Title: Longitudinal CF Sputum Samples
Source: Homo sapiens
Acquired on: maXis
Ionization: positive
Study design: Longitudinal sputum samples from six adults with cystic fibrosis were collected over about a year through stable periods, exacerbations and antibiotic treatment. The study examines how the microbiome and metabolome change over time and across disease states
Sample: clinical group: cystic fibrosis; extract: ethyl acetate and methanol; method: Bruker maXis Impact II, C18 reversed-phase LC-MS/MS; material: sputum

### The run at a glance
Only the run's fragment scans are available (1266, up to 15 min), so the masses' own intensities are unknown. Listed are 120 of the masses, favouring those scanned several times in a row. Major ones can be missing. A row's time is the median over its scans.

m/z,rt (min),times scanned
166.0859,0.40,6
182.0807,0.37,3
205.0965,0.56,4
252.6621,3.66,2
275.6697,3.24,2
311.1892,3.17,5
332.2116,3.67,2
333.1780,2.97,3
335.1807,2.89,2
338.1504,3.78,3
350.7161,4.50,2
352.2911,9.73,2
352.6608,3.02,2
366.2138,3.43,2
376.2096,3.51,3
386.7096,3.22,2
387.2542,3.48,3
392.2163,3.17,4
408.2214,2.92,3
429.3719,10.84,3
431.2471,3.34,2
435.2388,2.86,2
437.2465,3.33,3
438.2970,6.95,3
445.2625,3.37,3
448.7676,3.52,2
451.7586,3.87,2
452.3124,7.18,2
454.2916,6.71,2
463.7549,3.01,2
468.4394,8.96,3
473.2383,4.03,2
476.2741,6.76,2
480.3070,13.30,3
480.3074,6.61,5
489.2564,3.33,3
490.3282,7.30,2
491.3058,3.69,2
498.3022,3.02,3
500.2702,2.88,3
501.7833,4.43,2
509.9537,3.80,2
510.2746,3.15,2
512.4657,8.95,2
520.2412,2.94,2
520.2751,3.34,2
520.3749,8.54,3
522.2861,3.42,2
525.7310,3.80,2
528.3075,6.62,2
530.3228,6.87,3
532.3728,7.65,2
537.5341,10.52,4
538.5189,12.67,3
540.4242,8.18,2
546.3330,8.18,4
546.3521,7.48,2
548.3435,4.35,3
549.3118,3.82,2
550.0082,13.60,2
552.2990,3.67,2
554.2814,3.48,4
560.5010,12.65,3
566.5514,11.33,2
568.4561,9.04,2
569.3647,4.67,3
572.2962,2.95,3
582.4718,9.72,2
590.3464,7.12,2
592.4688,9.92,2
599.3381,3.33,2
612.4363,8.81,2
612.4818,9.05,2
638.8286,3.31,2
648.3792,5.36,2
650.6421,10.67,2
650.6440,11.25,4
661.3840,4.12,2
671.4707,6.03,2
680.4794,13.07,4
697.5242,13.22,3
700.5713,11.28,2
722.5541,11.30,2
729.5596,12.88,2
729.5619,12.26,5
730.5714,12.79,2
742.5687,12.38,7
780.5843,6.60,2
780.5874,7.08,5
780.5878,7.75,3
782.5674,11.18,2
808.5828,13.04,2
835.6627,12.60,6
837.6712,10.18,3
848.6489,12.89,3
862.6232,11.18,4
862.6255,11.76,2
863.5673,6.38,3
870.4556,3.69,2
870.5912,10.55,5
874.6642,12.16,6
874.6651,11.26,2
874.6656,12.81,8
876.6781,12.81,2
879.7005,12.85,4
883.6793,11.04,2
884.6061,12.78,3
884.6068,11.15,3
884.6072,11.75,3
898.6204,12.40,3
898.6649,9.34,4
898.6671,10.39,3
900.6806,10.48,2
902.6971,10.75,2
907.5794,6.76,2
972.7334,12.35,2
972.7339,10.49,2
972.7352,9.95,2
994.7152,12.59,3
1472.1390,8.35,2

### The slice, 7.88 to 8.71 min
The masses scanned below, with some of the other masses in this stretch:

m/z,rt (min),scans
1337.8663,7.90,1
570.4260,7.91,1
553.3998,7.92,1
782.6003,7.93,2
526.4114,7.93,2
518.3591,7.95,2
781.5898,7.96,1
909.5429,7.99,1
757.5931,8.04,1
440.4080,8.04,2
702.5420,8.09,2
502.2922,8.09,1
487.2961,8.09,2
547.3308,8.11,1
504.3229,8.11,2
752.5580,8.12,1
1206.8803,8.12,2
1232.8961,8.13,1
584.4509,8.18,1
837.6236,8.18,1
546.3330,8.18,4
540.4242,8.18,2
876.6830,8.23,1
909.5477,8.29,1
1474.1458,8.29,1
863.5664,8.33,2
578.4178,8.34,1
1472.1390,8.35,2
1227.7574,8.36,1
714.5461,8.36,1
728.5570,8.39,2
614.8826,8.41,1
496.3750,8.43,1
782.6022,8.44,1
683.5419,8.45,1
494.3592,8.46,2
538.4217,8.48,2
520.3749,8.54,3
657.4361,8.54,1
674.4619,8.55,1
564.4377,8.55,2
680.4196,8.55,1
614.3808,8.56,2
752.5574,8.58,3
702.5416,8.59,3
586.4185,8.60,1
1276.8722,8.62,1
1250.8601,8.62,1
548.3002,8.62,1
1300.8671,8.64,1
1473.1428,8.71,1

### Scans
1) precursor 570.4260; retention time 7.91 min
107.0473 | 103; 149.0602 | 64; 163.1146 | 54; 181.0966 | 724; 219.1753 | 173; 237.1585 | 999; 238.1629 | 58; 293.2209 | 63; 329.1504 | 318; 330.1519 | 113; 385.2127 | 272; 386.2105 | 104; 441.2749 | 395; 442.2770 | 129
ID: Tentative composition C34H56N3O4+. This ion alone may not settle the call.
Peaks: 441.2749 C26H37N2O4+; 293.2209 C17H29N2O2+; 237.1585 C13H21N2O2+; 181.0966 C9H13N2O2+; 149.0602 C9H9O2+; 107.0473 C5H5N3+•

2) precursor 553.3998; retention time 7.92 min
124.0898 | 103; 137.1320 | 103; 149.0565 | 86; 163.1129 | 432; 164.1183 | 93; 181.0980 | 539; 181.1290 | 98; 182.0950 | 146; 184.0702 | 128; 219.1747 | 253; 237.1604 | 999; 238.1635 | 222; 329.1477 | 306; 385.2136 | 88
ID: Tentative composition C34H53N2O4+.

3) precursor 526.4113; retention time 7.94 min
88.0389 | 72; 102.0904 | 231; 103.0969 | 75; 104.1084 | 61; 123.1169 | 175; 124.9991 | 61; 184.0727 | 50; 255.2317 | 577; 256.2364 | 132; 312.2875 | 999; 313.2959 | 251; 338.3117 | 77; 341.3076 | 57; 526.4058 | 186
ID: By mass alone: 123.1169 C9H15+, 88.0389 C3H6NO2+. Formula: undetermined. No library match.

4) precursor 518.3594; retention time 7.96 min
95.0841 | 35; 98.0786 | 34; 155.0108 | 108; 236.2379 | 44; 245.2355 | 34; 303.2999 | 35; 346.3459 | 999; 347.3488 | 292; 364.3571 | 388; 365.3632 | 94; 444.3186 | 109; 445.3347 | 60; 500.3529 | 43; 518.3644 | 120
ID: Tentative composition C27H53NO6P+. This scan alone may not settle the call.
Peaks: 518.3644 precursor; 364.3571 C24H46NO+; 346.3459 C24H44N+; 155.0108 C3H8O5P+

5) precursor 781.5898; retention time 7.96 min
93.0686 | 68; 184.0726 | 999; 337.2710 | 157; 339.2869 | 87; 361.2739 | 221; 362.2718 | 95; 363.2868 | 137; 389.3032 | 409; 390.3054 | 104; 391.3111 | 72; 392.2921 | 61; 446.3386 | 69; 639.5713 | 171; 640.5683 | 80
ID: Tentative composition C45H83NO7P+. What was isolated is the M+1 isotope of that ion.

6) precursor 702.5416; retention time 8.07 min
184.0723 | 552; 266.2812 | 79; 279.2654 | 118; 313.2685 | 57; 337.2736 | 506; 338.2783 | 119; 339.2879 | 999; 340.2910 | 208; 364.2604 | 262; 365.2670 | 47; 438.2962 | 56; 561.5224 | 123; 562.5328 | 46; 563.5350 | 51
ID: The ion is C39H77NO7P+.
Peaks: 561.5224 C37H69O3+; 438.2962 C21H45NO6P+; 365.2670 C22H37O4+; 364.2604 C18H39NO4P+; 339.2879 C21H39O3+; 337.2736 C21H37O3+

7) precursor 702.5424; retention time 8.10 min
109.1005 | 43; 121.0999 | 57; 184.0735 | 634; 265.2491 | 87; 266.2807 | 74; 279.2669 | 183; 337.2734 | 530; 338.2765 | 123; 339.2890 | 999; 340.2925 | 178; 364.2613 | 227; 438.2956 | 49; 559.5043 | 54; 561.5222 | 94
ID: The ion is C39H77NO7P+.
Peaks: 561.5222 C37H69O3+; 438.2956 C21H45NO6P+; 364.2613 C18H39NO4P+; 339.2890 C21H39O3+; 337.2734 C21H37O3+; 279.2669 C19H35O+; 121.0999 C9H13+; 109.1005 C8H13+

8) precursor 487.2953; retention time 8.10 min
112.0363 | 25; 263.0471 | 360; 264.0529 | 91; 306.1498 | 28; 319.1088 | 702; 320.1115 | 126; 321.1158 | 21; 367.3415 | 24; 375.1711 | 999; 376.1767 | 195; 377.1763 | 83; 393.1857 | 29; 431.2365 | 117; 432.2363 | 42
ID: Tentatively CC(C)(C)c1cc2c(c(C(C)(C)C)c1)OP(=O)(O)Oc1c(cc(C(C)(C)C)cc1C(C)(C)C)C2 (C29H43O4P, [M+H]+). This scan alone may not settle the call.
Chance of each structure for C29H43O4P [M+H]+: CC(C)(C)c1cc2c(c(C(C)(C)C)c1)OP(=O)(O)Oc1c(cc(C(C)(C)C)cc1C(C)(C)C)C2 53%; other 47%
Peaks: 375.1711 C21H28O4P+; 319.1088 C17H20O4P+; 263.0471 C13H12O4P+

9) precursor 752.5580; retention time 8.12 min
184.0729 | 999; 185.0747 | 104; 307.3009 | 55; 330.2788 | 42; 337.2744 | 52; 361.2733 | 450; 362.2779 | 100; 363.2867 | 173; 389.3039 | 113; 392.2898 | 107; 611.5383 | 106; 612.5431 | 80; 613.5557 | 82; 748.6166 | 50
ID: The ion is C43H79NO7P+.
Peaks: 613.5557 C41H73O3+; 611.5383 C41H71O3+; 389.3039 C25H41O3+; 361.2733 C23H37O3+; 330.2788 C22H36NO+

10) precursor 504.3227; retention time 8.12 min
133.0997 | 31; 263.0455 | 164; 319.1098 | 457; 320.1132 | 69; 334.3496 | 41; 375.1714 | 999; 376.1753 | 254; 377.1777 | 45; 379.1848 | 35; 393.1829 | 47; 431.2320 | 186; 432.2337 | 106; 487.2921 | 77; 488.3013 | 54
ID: Appears at about the same time as scan 8, and together they fit one molecule, C29H43O4P, as [M+H]+ there and [M+NH4]+ here. The ion is then C29H47NO4P+.
Peaks: 375.1714 C21H28O4P+; 263.0455 C13H12O4P+

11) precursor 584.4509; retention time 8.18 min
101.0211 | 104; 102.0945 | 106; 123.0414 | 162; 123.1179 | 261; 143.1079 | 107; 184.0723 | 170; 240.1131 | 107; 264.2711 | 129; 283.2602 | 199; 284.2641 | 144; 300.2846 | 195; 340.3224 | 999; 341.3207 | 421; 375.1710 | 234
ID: The ion is C33H62NO7+. This scan alone may not settle the call.

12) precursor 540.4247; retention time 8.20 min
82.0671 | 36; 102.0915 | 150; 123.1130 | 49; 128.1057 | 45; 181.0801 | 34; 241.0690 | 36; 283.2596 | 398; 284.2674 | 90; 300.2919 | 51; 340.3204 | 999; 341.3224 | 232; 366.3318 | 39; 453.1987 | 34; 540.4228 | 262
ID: Tentative composition C31H58NO6+. This scan alone may not settle the call.
Peaks: 540.4228 precursor; 340.3204 C21H42NO2+; 128.1057 C7H14NO+; 102.0915 C5H12NO+

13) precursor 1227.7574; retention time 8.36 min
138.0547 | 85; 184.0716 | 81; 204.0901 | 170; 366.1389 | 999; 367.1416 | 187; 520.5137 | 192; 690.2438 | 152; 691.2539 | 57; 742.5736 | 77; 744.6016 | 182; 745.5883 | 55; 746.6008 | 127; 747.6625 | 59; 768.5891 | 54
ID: [M+H]+ of C60H110N2O23; a weak lead is CCCCCCCCCCCCCC=CC(O)C(COC1OC(CO)C(OC2OC(CO)C(OC3OC(CO)C(O)C(O)C3NC(C)=O)C(OC3OC(CO)C(O)C(O)C3O)C2O)C(O)C1O)NC(=O)CCCCCCCCCCCCCCC or something close to it. This scan alone may not settle the call.
Peaks: 744.6016 C45H80N2O6+•; 366.1389 C14H24NO10+; 138.0547 C7H8NO2+

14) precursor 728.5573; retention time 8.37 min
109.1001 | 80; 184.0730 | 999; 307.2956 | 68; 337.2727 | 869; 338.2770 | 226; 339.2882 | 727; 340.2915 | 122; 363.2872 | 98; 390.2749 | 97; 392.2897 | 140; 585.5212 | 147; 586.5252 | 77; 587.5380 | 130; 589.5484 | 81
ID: The ion is C41H79NO7P+.
Peaks: 587.5380 C39H71O3+; 585.5212 C39H69O3+; 390.2749 C20H41NO4P+; 339.2882 C21H39O3+; 337.2727 C21H37O3+; 109.1001 C8H13+

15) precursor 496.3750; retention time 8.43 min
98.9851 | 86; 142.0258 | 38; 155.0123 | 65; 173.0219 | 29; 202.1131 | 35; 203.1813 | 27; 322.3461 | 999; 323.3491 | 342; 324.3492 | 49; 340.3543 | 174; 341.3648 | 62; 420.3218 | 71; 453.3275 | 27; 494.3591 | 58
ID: A weak lead: LPC O-17:0, C25H54NO6P, [M+H]+. This scan alone may not settle the call.
Peaks: 420.3218 C22H47NO4P+ loss of C3H8O2; 322.3461 C22H44N+

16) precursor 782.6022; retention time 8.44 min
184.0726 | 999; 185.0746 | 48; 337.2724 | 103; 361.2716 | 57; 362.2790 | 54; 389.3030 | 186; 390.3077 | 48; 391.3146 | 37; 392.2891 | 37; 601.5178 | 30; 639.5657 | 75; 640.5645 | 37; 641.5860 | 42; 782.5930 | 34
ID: Tentative composition C45H85NO7P+. Class: Glycerophospholipids.
Peaks: 641.5860 C43H77O3+; 389.3030 C25H41O3+; 337.2724 C21H37O3+

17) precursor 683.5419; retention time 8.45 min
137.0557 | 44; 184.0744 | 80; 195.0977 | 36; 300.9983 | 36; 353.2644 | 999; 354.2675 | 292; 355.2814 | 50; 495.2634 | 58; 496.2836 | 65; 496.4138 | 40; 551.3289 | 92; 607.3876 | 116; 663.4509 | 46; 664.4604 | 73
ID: The ion is C38H76NaO8+. This scan alone may not settle the call.
Peaks: 355.2814 C19H40NaO4+; 353.2644 C19H38NaO4+

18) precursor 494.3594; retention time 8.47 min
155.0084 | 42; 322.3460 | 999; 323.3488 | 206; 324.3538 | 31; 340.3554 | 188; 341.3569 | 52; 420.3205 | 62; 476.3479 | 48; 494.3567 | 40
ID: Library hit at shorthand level: LPE O-20:1 | C25H52NO6P | [M+H]+.
Peaks: 494.3567 precursor; 476.3479 C25H51NO5P+ loss of H2O; 322.3460 C22H44N+

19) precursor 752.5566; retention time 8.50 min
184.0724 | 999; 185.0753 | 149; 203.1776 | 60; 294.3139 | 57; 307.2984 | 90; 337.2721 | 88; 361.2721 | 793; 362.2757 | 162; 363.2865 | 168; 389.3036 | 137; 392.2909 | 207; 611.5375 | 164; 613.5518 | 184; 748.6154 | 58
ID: The ion is C43H79NO7P+.
Peaks: 611.5375 C41H71O3+; 392.2909 C20H43NO4P+; 389.3036 C25H41O3+; 361.2721 C23H37O3+; 337.2721 C21H37O3+; 307.2984 C21H39O+; 294.3139 C20H40N+

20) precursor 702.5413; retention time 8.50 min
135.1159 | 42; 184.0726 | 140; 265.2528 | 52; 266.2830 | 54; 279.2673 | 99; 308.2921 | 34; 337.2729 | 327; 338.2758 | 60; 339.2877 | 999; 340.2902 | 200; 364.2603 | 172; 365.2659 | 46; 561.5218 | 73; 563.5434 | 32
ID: The ion is C39H77NO7P+.
Peaks: 561.5218 C37H69O3+; 364.2603 C18H39NO4P+; 339.2877 C21H39O3+; 337.2729 C21H37O3+; 279.2673 C19H35O+; 266.2830 C18H36N+; 265.2528 C18H33O+; 135.1159 C10H15+

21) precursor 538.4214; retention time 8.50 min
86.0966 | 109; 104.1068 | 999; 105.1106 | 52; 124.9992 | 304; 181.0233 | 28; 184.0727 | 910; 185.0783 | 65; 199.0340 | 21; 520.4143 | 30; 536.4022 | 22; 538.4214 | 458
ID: A weak lead: LPC O-20:0, C28H60NO6P, [M+H]+.
Peaks: 538.4214 precursor; 124.9992 C2H6O4P+; 104.1068 C5H14NO+; 86.0966 C5H12N+

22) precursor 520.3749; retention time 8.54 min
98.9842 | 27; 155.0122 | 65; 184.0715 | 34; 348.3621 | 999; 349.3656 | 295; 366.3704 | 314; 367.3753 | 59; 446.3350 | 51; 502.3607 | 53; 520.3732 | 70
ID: Likely the lipid LPE O-22:2 (C27H54NO6P, [M+H]+).
Peaks: 520.3732 precursor; 348.3621 C24H46N+

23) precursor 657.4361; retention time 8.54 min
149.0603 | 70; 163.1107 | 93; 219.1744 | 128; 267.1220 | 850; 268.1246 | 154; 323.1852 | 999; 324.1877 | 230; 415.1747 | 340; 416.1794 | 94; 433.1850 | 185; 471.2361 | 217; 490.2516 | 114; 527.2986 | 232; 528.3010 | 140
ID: [M+H]+ of C39H60O8; a weak lead is CC(C)(C)c1cc(CCC(=O)OCC(CO)(CO)COC(=O)CCc2cc(C(C)(C)C)c(O)c(C(C)(C)C)c2)cc(C(C)(C)C)c1O or something close to it.
Chance of each structure for C39H60O8 [M+H]+: CC(C)(C)c1cc(CCC(=O)OCC(CO)(CO)COC(=O)CCc2cc(C(C)(C)C)c(O)c(C(C)(C)C)c2)cc(C(C)(C)C)c1O 49%; CC(C)(C)c1cc(CCC(=O)OCC(C)(COC(=O)CCc2cc(C(C)(C)C)c(O)c(C(C)(C)C)c2)C(O)O)cc(C(C)(C)C)c1O 7%; other 44%
Peaks: 527.2986 C31H43O7+; 471.2361 C27H35O7+; 433.1850 C23H29O8+; 415.1747 C23H27O7+; 323.1852 C18H27O5+; 267.1220 C14H19O5+; 219.1744 C15H23O+; 163.1107 C11H15O+; 149.0603 C9H9O2+

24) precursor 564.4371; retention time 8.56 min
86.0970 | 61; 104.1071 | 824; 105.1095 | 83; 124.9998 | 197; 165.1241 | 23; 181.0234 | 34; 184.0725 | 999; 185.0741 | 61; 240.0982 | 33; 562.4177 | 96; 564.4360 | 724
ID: A weak lead: LPC O-22:1, C30H62NO6P, [M+H]+.
Peaks: 564.4360 precursor; 124.9998 C2H6O4P+; 104.1071 C5H14NO+; 86.0970 C5H12N+

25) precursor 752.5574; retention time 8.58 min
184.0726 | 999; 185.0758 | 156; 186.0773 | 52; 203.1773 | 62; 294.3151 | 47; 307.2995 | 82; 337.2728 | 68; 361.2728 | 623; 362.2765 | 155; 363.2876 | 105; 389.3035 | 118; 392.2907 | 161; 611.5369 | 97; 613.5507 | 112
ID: The ion is C43H79NO7P+.
Peaks: 611.5369 C41H71O3+; 392.2907 C20H43NO4P+; 389.3035 C25H41O3+; 363.2876 C23H39O3+; 361.2728 C23H37O3+; 337.2728 C21H37O3+; 307.2995 C21H39O+; 294.3151 C20H40N+

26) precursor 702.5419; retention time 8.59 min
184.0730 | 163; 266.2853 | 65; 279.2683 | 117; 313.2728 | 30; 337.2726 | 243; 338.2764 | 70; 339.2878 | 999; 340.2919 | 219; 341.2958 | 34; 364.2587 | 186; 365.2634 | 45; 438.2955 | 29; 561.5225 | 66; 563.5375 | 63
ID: The ion is C39H77NO7P+.
Peaks: 563.5375 C37H71O3+; 561.5225 C37H69O3+; 364.2587 C22H36O4+•; 339.2878 C21H39O3+; 337.2726 C21H37O3+; 279.2683 C19H35O+

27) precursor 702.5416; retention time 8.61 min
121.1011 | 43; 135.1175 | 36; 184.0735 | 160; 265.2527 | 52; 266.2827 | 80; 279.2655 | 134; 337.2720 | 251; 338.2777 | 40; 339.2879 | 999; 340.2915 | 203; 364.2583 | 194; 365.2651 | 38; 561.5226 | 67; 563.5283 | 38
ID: The ion is C39H77NO7P+. Class: Glycerophospholipids.
Peaks: 561.5226 C37H69O3+; 339.2879 C21H39O3+; 337.2720 C21H37O3+; 266.2827 C18H36N+; 265.2527 C18H33O+; 121.1011 C9H13+

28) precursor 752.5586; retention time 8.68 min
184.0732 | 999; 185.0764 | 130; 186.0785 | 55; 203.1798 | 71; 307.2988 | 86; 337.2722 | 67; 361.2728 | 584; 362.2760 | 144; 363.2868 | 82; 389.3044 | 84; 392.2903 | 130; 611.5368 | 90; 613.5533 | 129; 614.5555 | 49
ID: The ion is C43H79NO7P+. Class: Glycerophospholipids.
Peaks: 613.5533 C41H73O3+; 611.5368 C41H71O3+; 392.2903 C20H43NO4P+; 389.3044 C25H41O3+; 361.2728 C23H37O3+; 337.2722 C21H37O3+; 307.2988 C21H39O+; 203.1798 C15H23+

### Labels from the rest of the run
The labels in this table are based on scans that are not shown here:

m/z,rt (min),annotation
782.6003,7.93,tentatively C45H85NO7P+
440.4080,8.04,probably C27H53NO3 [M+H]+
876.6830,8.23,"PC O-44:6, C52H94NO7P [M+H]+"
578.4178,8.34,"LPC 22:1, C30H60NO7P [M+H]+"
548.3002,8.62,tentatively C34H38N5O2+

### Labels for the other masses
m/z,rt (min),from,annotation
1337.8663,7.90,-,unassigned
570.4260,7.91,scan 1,tentatively C34H56N3O4+
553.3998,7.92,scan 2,tentatively C34H53N2O4+
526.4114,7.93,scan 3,unassigned
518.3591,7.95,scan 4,tentatively C27H53NO6P+
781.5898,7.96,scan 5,perhaps an isotope peak of C45H83NO7P+
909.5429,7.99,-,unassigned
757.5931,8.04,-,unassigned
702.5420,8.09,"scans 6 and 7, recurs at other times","C39H77NO7P+ (perhaps background, or a peak's tail)"
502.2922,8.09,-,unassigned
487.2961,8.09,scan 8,"tentatively CC(C)(C)c1cc2c(c(C(C)(C)C)c1)OP(=O)(O)Oc1c(cc(C(C)(C)C)cc1C(C)(C)C)C2, C29H43O4P [M+H]+, usually a lab contaminant"
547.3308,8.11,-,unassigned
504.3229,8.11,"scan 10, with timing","probably [M+NH4]+ of the molecule that gives 487.2961 (C29H43O4P), usually a lab contaminant"
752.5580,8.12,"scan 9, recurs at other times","C43H79NO7P+ (perhaps background, or a peak's tail)"
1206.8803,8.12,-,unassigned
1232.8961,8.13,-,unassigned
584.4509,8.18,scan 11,probably C33H62NO7+
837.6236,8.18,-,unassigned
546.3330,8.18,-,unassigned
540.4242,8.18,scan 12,tentatively C31H58NO6+
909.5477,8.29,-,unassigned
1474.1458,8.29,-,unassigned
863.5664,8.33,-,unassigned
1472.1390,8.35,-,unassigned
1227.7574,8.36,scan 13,"tentatively CCCCCCCCCCCCCC=CC(O)C(COC1OC(CO)C(OC2OC(CO)C(OC3OC(CO)C(O)C(O)C3NC(C)=O)C(OC3OC(CO)C(O)C(O)C3O)C2O)C(O)C1O)NC(=O)CCCCCCCCCCCCCCC or an isomer, C60H110N2O23 [M+H]+"
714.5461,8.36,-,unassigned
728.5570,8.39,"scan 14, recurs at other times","C41H79NO7P+ (perhaps background, or a peak's tail)"
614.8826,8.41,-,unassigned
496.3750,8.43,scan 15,"tentatively LPC O-17:0, C25H54NO6P [M+H]+"
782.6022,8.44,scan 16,tentatively C45H85NO7P+
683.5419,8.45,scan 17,probably C38H76NaO8+
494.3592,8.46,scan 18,"putatively LPE O-20:1, C25H52NO6P [M+H]+"
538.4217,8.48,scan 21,"tentatively LPC O-20:0, C28H60NO6P [M+H]+"
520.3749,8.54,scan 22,"likely LPE O-22:2, C27H54NO6P [M+H]+"
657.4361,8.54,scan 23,"tentatively CC(C)(C)c1cc(CCC(=O)OCC(CO)(CO)COC(=O)CCc2cc(C(C)(C)C)c(O)c(C(C)(C)C)c2)cc(C(C)(C)C)c1O or an isomer, C39H60O8 [M+H]+, usually a lab contaminant"
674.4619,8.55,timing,"probably [M+NH4]+ of the molecule that gives 657.4361 (C39H60O8), usually a lab contaminant"
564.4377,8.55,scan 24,"tentatively LPC O-22:1, C30H62NO6P [M+H]+"
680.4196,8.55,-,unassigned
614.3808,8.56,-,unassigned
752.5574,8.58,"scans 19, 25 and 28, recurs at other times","C43H79NO7P+ (perhaps background, or a peak's tail)"
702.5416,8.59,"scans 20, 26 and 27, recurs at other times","C39H77NO7P+ (perhaps background, or a peak's tail)"
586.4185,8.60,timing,probably [M+Na]+ of the molecule that gives 564.4377 (tentatively LPC O-22:1)
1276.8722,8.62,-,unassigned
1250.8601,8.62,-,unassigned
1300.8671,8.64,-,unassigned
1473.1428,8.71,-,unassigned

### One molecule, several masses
- At 8.09 min, 2 masses probably come from one molecule, tentatively CC(C)(C)c1cc2c(c(C(C)(C)C)c1)OP(=O)(O)Oc1c(cc(C(C)(C)C)cc1C(C)(C)C)C2 (C29H43O4P), usually a lab contaminant: 487.2961 [M+H]+ and 504.3229 [M+NH4]+.
- At 8.54 min, 2 masses probably come from one molecule, tentatively CC(C)(C)c1cc(CCC(=O)OCC(CO)(CO)COC(=O)CCc2cc(C(C)(C)C)c(O)c(C(C)(C)C)c2)cc(C(C)(C)C)c1O or an isomer (C39H60O8), usually a lab contaminant: 657.4361 [M+H]+ and 674.4619 [M+NH4]+.
- At 8.55 min, 2 masses probably come from one molecule, tentatively LPC O-22:1 (C30H62NO6P): 564.4377 [M+H]+ and 586.4185 [M+Na]+.